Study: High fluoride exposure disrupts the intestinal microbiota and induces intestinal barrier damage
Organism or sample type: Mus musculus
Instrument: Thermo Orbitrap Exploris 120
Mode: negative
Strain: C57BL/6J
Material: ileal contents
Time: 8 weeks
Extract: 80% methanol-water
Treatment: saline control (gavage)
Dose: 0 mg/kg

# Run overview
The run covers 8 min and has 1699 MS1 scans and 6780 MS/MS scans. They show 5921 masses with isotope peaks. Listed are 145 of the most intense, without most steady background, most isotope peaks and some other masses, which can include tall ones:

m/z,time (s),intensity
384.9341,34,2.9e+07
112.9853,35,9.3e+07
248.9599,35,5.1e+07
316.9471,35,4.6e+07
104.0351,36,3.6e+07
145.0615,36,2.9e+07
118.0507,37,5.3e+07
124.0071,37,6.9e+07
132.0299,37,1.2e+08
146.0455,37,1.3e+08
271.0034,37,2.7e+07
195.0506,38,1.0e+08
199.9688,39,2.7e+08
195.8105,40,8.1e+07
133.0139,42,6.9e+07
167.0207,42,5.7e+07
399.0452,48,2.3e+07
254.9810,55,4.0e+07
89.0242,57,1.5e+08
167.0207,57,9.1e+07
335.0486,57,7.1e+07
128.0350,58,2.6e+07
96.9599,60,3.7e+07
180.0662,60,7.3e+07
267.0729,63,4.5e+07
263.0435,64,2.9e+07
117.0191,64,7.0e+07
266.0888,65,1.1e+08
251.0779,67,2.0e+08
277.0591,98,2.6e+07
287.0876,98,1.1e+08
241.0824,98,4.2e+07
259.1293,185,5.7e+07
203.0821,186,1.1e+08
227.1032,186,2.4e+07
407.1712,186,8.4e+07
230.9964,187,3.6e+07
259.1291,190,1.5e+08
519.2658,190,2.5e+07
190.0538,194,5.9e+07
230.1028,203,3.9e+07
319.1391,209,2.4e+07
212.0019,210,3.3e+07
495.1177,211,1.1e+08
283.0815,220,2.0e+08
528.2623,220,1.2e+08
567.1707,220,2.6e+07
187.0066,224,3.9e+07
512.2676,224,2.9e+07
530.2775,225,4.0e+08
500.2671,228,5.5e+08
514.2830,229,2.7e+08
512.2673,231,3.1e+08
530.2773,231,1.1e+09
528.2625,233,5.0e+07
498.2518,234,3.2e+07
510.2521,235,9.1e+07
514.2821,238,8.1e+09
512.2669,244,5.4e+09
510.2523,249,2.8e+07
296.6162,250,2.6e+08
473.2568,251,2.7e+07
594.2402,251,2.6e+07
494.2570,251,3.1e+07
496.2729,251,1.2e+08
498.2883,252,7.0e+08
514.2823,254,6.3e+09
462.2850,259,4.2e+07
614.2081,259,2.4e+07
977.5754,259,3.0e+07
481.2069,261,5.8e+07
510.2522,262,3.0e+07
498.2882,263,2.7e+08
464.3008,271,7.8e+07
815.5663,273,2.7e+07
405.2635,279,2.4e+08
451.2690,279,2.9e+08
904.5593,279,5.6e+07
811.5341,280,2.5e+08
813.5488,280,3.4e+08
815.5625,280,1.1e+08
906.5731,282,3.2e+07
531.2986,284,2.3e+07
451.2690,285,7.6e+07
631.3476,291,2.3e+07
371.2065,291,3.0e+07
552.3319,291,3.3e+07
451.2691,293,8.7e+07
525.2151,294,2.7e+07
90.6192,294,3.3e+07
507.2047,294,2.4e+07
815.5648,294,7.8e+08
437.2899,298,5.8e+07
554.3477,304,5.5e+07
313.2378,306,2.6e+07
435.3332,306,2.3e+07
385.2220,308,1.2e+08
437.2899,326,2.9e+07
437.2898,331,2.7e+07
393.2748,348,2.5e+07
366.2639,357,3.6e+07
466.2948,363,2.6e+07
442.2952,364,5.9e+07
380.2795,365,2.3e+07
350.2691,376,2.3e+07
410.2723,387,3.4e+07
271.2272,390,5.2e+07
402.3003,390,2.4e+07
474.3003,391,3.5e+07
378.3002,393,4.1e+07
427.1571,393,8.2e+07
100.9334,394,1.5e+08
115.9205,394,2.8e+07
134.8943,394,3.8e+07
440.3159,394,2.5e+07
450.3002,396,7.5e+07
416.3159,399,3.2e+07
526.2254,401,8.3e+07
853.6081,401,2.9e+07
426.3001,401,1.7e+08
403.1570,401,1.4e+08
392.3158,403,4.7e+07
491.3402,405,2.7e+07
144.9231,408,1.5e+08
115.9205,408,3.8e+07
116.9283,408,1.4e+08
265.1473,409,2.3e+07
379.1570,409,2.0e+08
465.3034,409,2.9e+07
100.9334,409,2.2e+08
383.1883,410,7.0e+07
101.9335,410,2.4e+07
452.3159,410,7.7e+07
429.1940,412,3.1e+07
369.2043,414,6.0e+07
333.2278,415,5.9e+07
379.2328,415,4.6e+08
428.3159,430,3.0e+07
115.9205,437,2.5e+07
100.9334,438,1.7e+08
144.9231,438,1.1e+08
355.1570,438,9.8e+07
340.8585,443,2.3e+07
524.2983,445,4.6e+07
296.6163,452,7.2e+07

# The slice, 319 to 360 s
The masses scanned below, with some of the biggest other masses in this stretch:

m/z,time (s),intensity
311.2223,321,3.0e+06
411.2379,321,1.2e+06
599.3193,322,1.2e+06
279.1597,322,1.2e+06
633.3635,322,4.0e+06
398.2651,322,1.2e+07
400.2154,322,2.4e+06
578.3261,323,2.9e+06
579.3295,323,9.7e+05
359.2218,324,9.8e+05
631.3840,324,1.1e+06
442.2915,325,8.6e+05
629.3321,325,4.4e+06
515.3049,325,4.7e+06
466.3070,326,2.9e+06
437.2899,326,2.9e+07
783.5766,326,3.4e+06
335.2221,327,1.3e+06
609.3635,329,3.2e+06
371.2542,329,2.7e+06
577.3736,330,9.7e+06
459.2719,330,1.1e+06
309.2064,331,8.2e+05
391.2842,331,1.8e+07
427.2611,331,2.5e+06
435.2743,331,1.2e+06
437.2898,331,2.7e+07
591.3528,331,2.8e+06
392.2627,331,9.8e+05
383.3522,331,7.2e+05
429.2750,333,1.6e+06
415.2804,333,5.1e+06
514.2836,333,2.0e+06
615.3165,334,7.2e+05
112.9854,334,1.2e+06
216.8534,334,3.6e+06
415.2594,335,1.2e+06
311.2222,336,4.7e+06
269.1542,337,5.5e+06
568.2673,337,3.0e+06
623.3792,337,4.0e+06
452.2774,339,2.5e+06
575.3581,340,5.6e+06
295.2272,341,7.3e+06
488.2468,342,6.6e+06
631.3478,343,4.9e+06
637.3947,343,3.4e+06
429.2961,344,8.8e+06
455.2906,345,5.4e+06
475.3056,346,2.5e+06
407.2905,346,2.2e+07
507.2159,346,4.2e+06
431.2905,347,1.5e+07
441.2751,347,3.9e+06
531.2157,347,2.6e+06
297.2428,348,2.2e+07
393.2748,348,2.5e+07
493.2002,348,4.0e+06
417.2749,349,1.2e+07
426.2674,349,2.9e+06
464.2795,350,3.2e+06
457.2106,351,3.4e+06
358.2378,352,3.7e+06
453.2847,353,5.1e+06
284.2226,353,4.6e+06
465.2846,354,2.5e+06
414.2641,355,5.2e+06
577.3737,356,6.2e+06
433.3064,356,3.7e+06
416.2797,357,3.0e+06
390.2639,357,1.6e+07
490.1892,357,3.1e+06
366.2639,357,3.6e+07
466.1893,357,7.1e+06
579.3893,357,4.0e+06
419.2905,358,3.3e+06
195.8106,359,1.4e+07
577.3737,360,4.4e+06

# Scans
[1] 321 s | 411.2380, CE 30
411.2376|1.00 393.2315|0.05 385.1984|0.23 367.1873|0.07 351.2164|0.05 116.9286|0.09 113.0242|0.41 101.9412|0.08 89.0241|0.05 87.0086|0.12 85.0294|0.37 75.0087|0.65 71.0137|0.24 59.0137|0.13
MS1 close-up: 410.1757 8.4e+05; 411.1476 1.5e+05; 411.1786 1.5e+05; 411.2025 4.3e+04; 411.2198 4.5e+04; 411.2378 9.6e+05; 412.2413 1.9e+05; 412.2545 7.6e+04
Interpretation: Likely formula C22H36O7 ([M-H]-, ion C22H35O7-). Confidence 0.97.
Peak assignments:
  59.0137 C2H3O2-
  71.0137 C3H3O2-
  75.0087 C2H3O3-
  85.0294 C4H5O2-
  87.0086 C3H3O3-
  89.0241 C3H5O3-
  113.0242 C5H5O3-
  351.2164 C20H31O5- (C2H4O2 lost)
  411.2376 precursor

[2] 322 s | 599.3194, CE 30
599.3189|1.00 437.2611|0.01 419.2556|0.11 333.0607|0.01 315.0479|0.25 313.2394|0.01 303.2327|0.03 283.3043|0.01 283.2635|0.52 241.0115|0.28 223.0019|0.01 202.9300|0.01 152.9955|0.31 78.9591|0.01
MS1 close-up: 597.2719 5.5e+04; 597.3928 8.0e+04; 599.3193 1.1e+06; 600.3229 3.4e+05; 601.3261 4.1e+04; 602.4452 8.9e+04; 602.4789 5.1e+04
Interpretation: Fragments are those of a lysophosphatidylinositol. Mass fits LPI 18:0, C27H53O12P, as [M-H]-.
Peak assignments:
  152.9955 C3H6O5P-
  241.0115 C6H10O8P-
  283.2635 C18H35O2-
  315.0479 C9H16O10P-
  419.2556 C21H40O6P- (C6H12O6 lost)
  599.3189 precursor

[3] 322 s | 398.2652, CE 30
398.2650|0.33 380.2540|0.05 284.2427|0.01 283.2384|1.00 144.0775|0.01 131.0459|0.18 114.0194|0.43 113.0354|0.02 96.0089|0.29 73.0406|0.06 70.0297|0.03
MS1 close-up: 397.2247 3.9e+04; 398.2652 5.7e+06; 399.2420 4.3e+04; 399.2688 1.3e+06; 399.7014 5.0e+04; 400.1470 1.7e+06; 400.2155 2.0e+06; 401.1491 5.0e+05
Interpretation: Composition C20H36N3O5-; not identified further. Confidence 1.00.
Peak assignments:
  73.0406 C2H5N2O-
  96.0089 C4H2NO2-
  114.0194 C4H4NO3-
  131.0459 C4H7N2O3-
  283.2384 C16H31N2O2- (C4H5NO3 lost)
  380.2540 C20H34N3O4- (H2O lost)
  398.2650 precursor

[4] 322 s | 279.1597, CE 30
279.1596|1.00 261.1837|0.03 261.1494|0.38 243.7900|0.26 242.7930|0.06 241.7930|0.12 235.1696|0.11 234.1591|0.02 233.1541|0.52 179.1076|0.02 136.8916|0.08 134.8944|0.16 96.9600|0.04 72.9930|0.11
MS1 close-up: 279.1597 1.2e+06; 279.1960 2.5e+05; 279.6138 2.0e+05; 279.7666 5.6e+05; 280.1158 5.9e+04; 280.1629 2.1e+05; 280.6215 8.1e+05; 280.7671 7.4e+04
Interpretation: Composition C16H23O4-; not identified further. Confidence 1.00.
Peak assignments:
  72.9930 C2HO3-
  179.1076 C11H15O2- (C5H8O2 lost)
  233.1541 C15H21O2- (CH2O2 lost)
  235.1696 C15H23O2- (CO2 lost)
  261.1494 C16H21O3- (H2O lost)
  279.1596 precursor

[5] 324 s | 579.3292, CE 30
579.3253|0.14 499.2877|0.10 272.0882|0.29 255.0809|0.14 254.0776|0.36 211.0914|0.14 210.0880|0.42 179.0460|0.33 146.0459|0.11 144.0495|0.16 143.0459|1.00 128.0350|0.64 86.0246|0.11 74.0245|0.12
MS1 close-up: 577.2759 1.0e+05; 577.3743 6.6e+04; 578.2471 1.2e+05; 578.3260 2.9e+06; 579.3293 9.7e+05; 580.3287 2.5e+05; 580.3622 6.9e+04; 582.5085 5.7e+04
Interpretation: Tentatively CC(C)=CCCC(C)=CCCC(C)=CCCC(C)=CCSCC(NC(=O)CCC(N)C(=O)O)C(=O)NCC(=O)O or a related isomer (C30H49N3O6S, [M-H]-). The selected precursor is its M+1 isotope peak. Confidence 0.68.

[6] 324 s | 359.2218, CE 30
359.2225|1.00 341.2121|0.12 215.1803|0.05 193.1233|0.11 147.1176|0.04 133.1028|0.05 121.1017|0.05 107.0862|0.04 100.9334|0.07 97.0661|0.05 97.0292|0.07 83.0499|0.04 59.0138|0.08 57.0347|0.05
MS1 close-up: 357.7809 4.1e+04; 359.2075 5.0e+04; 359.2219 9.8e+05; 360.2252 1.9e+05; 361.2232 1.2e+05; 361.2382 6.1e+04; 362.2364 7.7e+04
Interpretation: Likely formula C22H32O4 ([M-H]-, ion C22H31O4-). Confidence 0.93.
Peak assignments:
  57.0347 C3H5O-
  59.0138 C2H3O2-
  83.0499 C5H7O-
  97.0292 C5H5O2-
  97.0661 C6H9O-
  107.0862 C8H11-
  121.1017 C9H13-
  133.1028 C10H13-
  147.1176 C11H15-
  193.1233 C12H17O2- (C10H14O2 lost)
  215.1803 C16H23- (C6H8O4 lost)
  341.2121 C22H29O3- (H2O lost)
  359.2225 precursor

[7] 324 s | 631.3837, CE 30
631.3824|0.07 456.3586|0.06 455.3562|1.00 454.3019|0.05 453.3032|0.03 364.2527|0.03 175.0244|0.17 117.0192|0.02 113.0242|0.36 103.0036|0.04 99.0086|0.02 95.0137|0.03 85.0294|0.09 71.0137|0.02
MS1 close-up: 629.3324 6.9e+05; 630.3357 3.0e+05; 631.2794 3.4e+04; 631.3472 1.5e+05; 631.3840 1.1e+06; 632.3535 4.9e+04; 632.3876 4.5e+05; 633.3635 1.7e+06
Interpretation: Likely formula C36H56O9 ([M-H]-, ion C36H55O9-).

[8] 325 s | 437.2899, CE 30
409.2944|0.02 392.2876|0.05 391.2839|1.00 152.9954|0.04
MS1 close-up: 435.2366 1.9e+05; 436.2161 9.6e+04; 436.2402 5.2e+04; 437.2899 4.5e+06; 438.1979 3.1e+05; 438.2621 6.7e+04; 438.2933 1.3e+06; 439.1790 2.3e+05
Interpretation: Composition C25H41O6-; not identified further. Confidence 1.00.
Peak assignments:
  391.2839 C24H39O4- (CH2O2 lost)

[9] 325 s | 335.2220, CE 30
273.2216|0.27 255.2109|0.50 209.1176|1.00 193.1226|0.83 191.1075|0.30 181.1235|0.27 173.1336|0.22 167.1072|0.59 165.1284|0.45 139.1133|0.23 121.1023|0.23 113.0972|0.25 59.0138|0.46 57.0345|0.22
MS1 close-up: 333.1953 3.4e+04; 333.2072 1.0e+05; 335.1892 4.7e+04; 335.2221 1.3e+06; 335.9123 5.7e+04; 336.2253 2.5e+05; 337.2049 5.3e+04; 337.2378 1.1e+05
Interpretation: Composition C20H31O4-; not identified further. Confidence 1.00.
Peak assignments:
  57.0345 C3H5O-
  59.0138 C2H3O2-
  113.0972 C7H13O-
  121.1023 C9H13-
  139.1133 C9H15O- (C11H16O3 lost)
  165.1284 C11H17O- (C9H14O3 lost)
  167.1072 C10H15O2- (C10H16O2 lost)
  173.1336 C13H17- (C7H14O4 lost)
  181.1235 C11H17O2- (C9H14O2 lost)
  191.1075 C12H15O2- (C8H16O2 lost)
  193.1226 C12H17O2- (C8H14O2 lost)
  209.1176 C12H17O3- (C8H14O lost)
  255.2109 C19H27- (CH4O4 lost)
  273.2216 C19H29O- (CH2O3 lost)

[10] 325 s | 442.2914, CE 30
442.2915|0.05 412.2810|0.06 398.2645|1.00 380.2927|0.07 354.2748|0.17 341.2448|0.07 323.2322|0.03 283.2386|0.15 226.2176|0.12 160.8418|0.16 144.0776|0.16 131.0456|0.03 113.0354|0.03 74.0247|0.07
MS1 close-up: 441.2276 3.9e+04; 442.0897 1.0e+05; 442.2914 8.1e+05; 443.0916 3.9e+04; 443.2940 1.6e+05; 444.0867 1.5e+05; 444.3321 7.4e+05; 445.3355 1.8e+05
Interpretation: Likely formula C22H41N3O6 ([M-H]-, ion C22H40N3O6-). Confidence 0.99.
Peak assignments:
  74.0247 C2H4NO2-
  144.0776 C5H10N3O2-
  226.2176 C14H28NO-
  283.2386 C16H31N2O2- (C6H9NO4 lost)
  341.2448 C18H33N2O4- (C4H7NO2 lost)
  354.2748 C19H36N3O3- (C3H4O3 lost)
  398.2645 C20H36N3O5- (C2H4O lost)
  412.2810 C21H38N3O5- (CH2O lost)
  442.2915 precursor

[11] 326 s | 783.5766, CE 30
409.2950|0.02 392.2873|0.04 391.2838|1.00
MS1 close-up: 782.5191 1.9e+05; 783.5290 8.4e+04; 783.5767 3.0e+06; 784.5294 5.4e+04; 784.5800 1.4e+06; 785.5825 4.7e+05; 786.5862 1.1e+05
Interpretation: Composition C48H79O8-; not identified further. Confidence 0.98.
Peak assignments:
  391.2838 C24H39O4-

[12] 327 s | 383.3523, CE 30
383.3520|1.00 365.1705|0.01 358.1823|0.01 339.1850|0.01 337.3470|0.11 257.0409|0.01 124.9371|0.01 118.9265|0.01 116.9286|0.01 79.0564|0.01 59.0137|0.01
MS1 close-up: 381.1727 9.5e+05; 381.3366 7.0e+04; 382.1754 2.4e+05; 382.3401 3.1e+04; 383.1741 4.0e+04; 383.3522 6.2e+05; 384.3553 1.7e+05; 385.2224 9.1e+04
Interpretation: Composition C24H47O3-; not identified further. Confidence 1.00.
Peak assignments:
  59.0137 C2H3O2-
  337.3470 C23H45O- (CH2O2 lost)
  383.3520 precursor

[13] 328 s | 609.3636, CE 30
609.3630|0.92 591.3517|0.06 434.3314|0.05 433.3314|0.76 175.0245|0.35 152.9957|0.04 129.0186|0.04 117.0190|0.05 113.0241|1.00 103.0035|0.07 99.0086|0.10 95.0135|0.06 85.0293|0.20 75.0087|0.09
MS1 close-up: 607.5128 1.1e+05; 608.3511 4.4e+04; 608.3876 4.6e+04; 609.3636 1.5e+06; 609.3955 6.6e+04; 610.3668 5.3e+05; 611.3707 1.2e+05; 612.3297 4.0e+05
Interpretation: Composition C33H53O10-; not identified further. Confidence 0.99.
Peak assignments:
  75.0087 C2H3O3-
  85.0293 C4H5O2-
  95.0135 C5H3O2-
  99.0086 C4H3O3-
  103.0035 C3H3O4-
  113.0241 C5H5O3-
  117.0190 C4H5O4-
  129.0186 C5H5O4-
  175.0245 C6H7O6-
  433.3314 C27H45O4- (C6H8O6 lost)
  591.3517 C33H51O9- (H2O lost)
  609.3630 precursor

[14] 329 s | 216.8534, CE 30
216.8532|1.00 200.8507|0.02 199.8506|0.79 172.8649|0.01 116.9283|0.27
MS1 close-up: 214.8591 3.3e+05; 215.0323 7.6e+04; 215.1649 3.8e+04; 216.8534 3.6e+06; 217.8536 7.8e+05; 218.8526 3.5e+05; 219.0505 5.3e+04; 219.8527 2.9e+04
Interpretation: Likely inorganic or metal-containing ion. Confidence 0.80.

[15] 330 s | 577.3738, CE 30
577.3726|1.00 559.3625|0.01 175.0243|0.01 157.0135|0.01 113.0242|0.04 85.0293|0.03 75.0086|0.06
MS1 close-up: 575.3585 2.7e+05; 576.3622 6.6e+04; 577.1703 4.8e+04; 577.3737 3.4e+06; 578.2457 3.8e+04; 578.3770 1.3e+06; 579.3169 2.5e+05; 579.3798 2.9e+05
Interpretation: Likely formula C33H54O8 ([M-H]-, ion C33H53O8-). Confidence 0.96.
Peak assignments:
  75.0086 C2H3O3-
  85.0293 C4H5O2-
  113.0242 C5H5O3-
  157.0135 C6H5O5-
  175.0243 C6H7O6-
  559.3625 C33H51O7- (H2O lost)
  577.3726 precursor
Ranked candidates for C33H54O8 [M-H]-:
  CC(C)CC(=O)CC(C)C1CCC2C3CCC4CC(OC5OC(C(=O)O)C(O)C(O)C5O)CCC4(C)C3CCC12C 0.05
  CC(CCCC(C)(C)O)C1CCC2C3CC=C4CC(OC5OC(C(=O)O)C(O)C(O)C5O)CCC4(C)C3CCC12C (in silico) 0.05
  other 0.90

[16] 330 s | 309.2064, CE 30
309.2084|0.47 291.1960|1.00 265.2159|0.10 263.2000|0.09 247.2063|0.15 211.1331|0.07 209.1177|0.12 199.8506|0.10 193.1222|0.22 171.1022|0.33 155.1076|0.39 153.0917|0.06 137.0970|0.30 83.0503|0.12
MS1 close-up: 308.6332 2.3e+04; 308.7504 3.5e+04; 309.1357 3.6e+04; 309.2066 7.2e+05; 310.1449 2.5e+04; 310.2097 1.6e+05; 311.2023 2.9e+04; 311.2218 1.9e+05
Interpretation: Composition C18H29O4-; not identified further. Confidence 1.00.
Peak assignments:
  83.0503 C5H7O-
  137.0970 C9H13O- (C9H16O3 lost)
  153.0917 C9H13O2- (C9H16O2 lost)
  155.1076 C9H15O2- (C9H14O2 lost)
  171.1022 C9H15O3- (C9H14O lost)
  193.1222 C12H17O2- (C6H12O2 lost)
  209.1177 C12H17O3- (C6H12O lost)
  211.1331 C12H19O3- (C6H10O lost)
  247.2063 C17H27O- (CH2O3 lost)
  265.2159 C17H29O2- (CO2 lost)
  291.1960 C18H27O3- (H2O lost)
  309.2084 precursor

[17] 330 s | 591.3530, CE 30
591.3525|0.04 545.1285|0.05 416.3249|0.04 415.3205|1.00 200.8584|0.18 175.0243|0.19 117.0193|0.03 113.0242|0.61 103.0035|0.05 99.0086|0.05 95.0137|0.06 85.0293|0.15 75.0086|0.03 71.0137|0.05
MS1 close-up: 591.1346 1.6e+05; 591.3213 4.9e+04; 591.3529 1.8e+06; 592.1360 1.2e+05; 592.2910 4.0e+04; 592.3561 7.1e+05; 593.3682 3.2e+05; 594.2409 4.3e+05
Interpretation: Likely formula C33H52O9 ([M-H]-, ion C33H51O9-). Confidence 0.72.
Peak assignments:
  71.0137 C3H3O2-
  85.0293 C4H5O2-
  95.0137 C5H3O2-
  99.0086 C4H3O3-
  103.0035 C3H3O4-
  113.0242 C5H5O3-
  175.0243 C6H7O6-
  415.3205 C27H43O3- (C6H8O6 lost)
  591.3525 precursor

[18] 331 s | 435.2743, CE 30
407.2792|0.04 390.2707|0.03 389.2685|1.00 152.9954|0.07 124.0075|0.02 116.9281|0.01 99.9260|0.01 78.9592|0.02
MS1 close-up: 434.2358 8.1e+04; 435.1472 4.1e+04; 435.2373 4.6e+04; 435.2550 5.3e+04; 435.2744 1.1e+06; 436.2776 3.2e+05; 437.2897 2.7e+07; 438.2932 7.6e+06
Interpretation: Composition C25H39O6-; not identified further. Confidence 0.98. Class: Steroids and steroid derivatives.
Peak assignments:
  389.2685 C24H37O4- (CH2O2 lost)

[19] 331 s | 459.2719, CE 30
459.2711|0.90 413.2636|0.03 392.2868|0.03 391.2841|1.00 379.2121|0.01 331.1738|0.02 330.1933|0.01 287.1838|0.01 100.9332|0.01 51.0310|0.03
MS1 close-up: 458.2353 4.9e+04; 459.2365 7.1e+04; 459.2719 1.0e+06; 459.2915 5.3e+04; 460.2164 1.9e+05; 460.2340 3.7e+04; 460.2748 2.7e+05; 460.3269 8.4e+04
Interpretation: Composition C25H40NaO6-; not identified further. Another ion of the same compound would help confirm this. Confidence 0.97.
Peak assignments:
  391.2841 C24H39O4- (CHNaO2 lost)
  459.2711 precursor

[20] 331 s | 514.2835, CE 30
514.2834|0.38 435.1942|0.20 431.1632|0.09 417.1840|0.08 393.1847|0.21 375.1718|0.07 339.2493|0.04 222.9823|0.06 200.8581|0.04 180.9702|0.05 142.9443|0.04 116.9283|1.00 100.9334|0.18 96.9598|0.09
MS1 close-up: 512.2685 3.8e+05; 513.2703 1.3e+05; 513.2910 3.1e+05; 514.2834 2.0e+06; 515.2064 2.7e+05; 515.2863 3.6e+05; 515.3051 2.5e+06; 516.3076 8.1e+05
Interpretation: Tentative composition C26H44NO7S-. May be an in-source fragment. Much of the strong signal is not assigned to this ion.

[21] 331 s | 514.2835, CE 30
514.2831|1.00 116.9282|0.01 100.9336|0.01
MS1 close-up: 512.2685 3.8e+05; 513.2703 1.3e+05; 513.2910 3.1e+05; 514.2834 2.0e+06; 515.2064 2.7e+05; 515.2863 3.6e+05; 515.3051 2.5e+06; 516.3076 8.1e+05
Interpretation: Tentative composition C26H44NO7S-. May be an in-source fragment.

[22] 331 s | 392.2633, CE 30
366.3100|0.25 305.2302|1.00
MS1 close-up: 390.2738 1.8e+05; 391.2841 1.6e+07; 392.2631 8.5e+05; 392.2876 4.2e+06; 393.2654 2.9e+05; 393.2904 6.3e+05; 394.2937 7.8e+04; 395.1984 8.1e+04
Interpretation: Tentative composition C22H35N2O4-. The selected precursor is its M+1 isotope peak. The spectrum may be mixed.

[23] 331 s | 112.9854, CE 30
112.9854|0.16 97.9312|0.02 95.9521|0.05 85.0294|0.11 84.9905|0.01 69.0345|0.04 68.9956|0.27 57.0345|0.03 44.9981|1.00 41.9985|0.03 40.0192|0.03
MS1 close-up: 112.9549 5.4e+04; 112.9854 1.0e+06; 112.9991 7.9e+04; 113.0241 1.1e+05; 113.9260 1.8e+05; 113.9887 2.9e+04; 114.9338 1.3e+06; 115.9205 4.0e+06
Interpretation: Composition C2F3O2-; not identified further. Much of the strong signal is not assigned to this ion.

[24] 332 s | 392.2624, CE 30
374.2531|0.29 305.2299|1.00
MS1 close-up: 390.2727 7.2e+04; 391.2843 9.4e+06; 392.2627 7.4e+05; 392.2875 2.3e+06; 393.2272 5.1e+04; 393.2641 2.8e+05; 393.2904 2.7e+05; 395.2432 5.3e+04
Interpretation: Composition C22H35N2O4-; not identified further. The selected precursor is its M+1 isotope peak. The spectrum may be mixed.

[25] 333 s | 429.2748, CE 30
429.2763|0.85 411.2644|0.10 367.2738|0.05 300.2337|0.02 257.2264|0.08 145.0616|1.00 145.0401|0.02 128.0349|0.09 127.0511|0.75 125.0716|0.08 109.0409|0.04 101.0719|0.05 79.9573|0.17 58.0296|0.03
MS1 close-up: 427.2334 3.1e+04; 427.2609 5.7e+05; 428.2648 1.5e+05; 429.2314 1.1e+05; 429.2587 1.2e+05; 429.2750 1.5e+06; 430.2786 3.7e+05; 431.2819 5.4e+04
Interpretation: Likely formula C25H38N2O4 ([M-H]-, ion C25H37N2O4-). Confidence 0.99.
Peak assignments:
  101.0719 C4H9N2O-
  109.0409 C5H5N2O-
  125.0716 C6H9N2O-
  127.0511 C5H7N2O2-
  128.0349 C5H6NO3-
  145.0616 C5H9N2O3-
  257.2264 C19H29- (C6H8N2O4 lost)
  367.2738 C24H35N2O- (CH2O3 lost)
  411.2644 C25H35N2O3- (H2O lost)
  429.2763 precursor

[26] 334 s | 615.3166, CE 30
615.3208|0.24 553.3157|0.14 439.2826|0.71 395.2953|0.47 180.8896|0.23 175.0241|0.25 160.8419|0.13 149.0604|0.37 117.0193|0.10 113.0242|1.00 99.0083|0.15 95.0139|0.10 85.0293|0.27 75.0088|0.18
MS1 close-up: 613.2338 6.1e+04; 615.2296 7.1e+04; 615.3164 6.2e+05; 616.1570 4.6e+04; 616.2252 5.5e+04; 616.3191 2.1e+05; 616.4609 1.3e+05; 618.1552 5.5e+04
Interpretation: Composition C34H47O10-; not identified further. Confidence 0.99.
Peak assignments:
  75.0088 C2H3O3-
  85.0293 C4H5O2-
  95.0139 C5H3O2-
  99.0083 C4H3O3-
  113.0242 C5H5O3-
  117.0193 C4H5O4-
  149.0604 C9H9O2-
  175.0241 C6H7O6-
  395.2953 C27H39O2-
  553.3157 C33H45O7- (CH2O3 lost)
  615.3208 precursor

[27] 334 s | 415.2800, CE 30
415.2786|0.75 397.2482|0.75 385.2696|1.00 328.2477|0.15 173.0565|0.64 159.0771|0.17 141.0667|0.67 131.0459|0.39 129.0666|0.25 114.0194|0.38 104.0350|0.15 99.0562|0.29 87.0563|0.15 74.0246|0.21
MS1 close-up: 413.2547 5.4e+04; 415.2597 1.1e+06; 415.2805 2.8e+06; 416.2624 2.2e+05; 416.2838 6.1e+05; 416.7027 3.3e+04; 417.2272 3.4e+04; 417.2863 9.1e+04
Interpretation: Likely formula C21H40N2O6 ([M-H]-, ion C21H39N2O6-). Confidence 0.96.
Peak assignments:
  74.0246 C2H4NO2-
  87.0563 C3H7N2O-
  99.0562 C4H7N2O-
  104.0350 C3H6NO3-
  114.0194 C4H4NO3-
  129.0666 C5H9N2O2-
  131.0459 C4H7N2O3-
  141.0667 C6H9N2O2-
  159.0771 C6H11N2O3-
  173.0565 C6H9N2O4-
  328.2477 C18H34NO4- (C3H5NO2 lost)
  385.2696 C20H37N2O5- (CH2O lost)
  415.2786 precursor
Ranked candidates for C21H40N2O6 [M-H]-:
  CCCCCCCCCCCCCC(O)CC(=O)NCC(=O)NC(CO)C(=O)O (in silico) 0.15
  CC(C)CCCCCCCCCCC(O)CC(=O)NCC(=O)NC(CO)C(=O)O (in silico) 0.03
  other 0.82

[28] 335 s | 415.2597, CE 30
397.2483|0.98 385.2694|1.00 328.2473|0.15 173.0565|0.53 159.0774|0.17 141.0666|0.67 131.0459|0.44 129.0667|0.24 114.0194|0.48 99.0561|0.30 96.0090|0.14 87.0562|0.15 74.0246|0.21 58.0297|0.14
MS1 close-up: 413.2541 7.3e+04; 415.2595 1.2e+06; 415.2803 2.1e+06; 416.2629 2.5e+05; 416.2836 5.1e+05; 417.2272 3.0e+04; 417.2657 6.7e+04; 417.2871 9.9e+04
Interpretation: Precursor loses H2O to 397.2483. The spectrum may be mixed.

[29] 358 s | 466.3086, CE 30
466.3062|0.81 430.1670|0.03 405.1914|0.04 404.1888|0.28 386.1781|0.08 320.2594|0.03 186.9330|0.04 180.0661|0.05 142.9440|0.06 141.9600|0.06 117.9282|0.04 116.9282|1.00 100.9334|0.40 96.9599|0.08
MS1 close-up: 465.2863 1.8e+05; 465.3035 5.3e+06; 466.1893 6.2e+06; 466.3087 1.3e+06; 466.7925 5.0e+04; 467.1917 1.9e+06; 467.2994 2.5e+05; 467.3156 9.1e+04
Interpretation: Tentative composition C27H45O4S-. The selected precursor is its M+1 isotope peak. The spectrum may be mixed.

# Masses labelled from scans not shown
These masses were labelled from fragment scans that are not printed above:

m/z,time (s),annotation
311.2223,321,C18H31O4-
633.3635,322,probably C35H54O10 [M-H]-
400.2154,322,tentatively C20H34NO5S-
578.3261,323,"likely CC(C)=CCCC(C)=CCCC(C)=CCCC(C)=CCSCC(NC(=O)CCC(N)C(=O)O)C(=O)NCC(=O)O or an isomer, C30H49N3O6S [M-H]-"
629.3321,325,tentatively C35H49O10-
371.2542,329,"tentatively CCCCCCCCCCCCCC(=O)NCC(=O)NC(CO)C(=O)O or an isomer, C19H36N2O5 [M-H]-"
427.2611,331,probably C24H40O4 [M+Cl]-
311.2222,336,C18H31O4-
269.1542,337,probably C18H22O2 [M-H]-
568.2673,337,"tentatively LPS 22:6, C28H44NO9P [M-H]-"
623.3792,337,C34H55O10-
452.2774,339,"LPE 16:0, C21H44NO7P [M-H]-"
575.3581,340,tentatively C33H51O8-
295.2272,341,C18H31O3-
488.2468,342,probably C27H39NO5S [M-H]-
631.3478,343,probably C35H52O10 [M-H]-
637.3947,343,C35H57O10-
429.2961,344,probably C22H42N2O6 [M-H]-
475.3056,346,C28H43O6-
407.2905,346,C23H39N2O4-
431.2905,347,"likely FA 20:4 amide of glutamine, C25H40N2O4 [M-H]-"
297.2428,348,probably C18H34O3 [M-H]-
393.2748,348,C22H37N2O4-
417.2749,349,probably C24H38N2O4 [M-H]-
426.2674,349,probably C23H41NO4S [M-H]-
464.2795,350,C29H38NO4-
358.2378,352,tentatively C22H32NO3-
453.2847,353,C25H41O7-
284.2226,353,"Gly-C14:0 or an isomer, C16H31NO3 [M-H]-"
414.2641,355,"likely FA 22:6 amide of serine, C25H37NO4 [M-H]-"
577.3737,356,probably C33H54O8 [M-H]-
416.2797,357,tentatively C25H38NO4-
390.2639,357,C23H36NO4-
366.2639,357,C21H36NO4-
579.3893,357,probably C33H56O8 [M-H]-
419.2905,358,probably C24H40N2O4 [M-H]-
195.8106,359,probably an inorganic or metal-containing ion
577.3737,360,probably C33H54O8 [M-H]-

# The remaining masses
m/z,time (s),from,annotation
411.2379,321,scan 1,probably C22H36O7 [M-H]-
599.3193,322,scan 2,"LPI 18:0, C27H53O12P [M-H]-"
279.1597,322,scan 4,C16H23O4-
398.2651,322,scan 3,C20H36N3O5-
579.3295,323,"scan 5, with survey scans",probably an isotope peak of 578.3261
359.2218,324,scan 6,probably C22H32O4 [M-H]-
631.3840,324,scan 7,probably C36H56O9 [M-H]-
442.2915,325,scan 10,probably C22H41N3O6 [M-H]-
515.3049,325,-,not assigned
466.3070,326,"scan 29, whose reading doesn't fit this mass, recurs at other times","not assigned (perhaps background, or a peak's tail)"
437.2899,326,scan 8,C25H41O6-
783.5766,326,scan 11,C48H79O8-
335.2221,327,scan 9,C20H31O4-
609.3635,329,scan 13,C33H53O10-
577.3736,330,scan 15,probably C33H54O8 [M-H]-
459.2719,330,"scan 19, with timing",probably [M-H+HCOONa]- of the molecule that gives 427.2611 (C24H40O4)
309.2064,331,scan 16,C18H29O4-
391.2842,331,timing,probably [M-H]- of the molecule that gives 427.2611 (C24H40O4)
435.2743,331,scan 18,C25H39O6-
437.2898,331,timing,probably [M+HCOO]- of the molecule that gives 427.2611 (C24H40O4)
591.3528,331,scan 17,probably C33H52O9 [M-H]-
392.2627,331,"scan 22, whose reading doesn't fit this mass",not assigned
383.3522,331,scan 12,C24H47O3-
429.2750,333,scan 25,probably C25H38N2O4 [M-H]-
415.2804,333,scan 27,probably C21H40N2O6 [M-H]-
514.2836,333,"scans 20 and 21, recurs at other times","tentatively C26H44NO7S- (the spectrum may be mixed) (perhaps background, or a peak's tail)"
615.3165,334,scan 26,C34H47O10-
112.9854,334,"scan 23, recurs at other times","probably C2F3O2- (the spectrum may be mixed) (perhaps background, or a peak's tail)"
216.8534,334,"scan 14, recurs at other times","probably an inorganic or metal-containing ion (perhaps background, or a peak's tail)"
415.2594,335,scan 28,not assigned
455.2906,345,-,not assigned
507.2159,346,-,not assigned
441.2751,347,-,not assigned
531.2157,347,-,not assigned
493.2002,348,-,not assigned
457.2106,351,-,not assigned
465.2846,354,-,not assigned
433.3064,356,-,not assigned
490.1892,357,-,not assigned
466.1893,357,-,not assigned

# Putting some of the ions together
- At 331 s, 4 masses probably come from one molecule, C24H40O4: 427.2611 [M+Cl]-, 391.2842 [M-H]-, 437.2898 [M+HCOO]- and 459.2719 [M-H+HCOONa]-.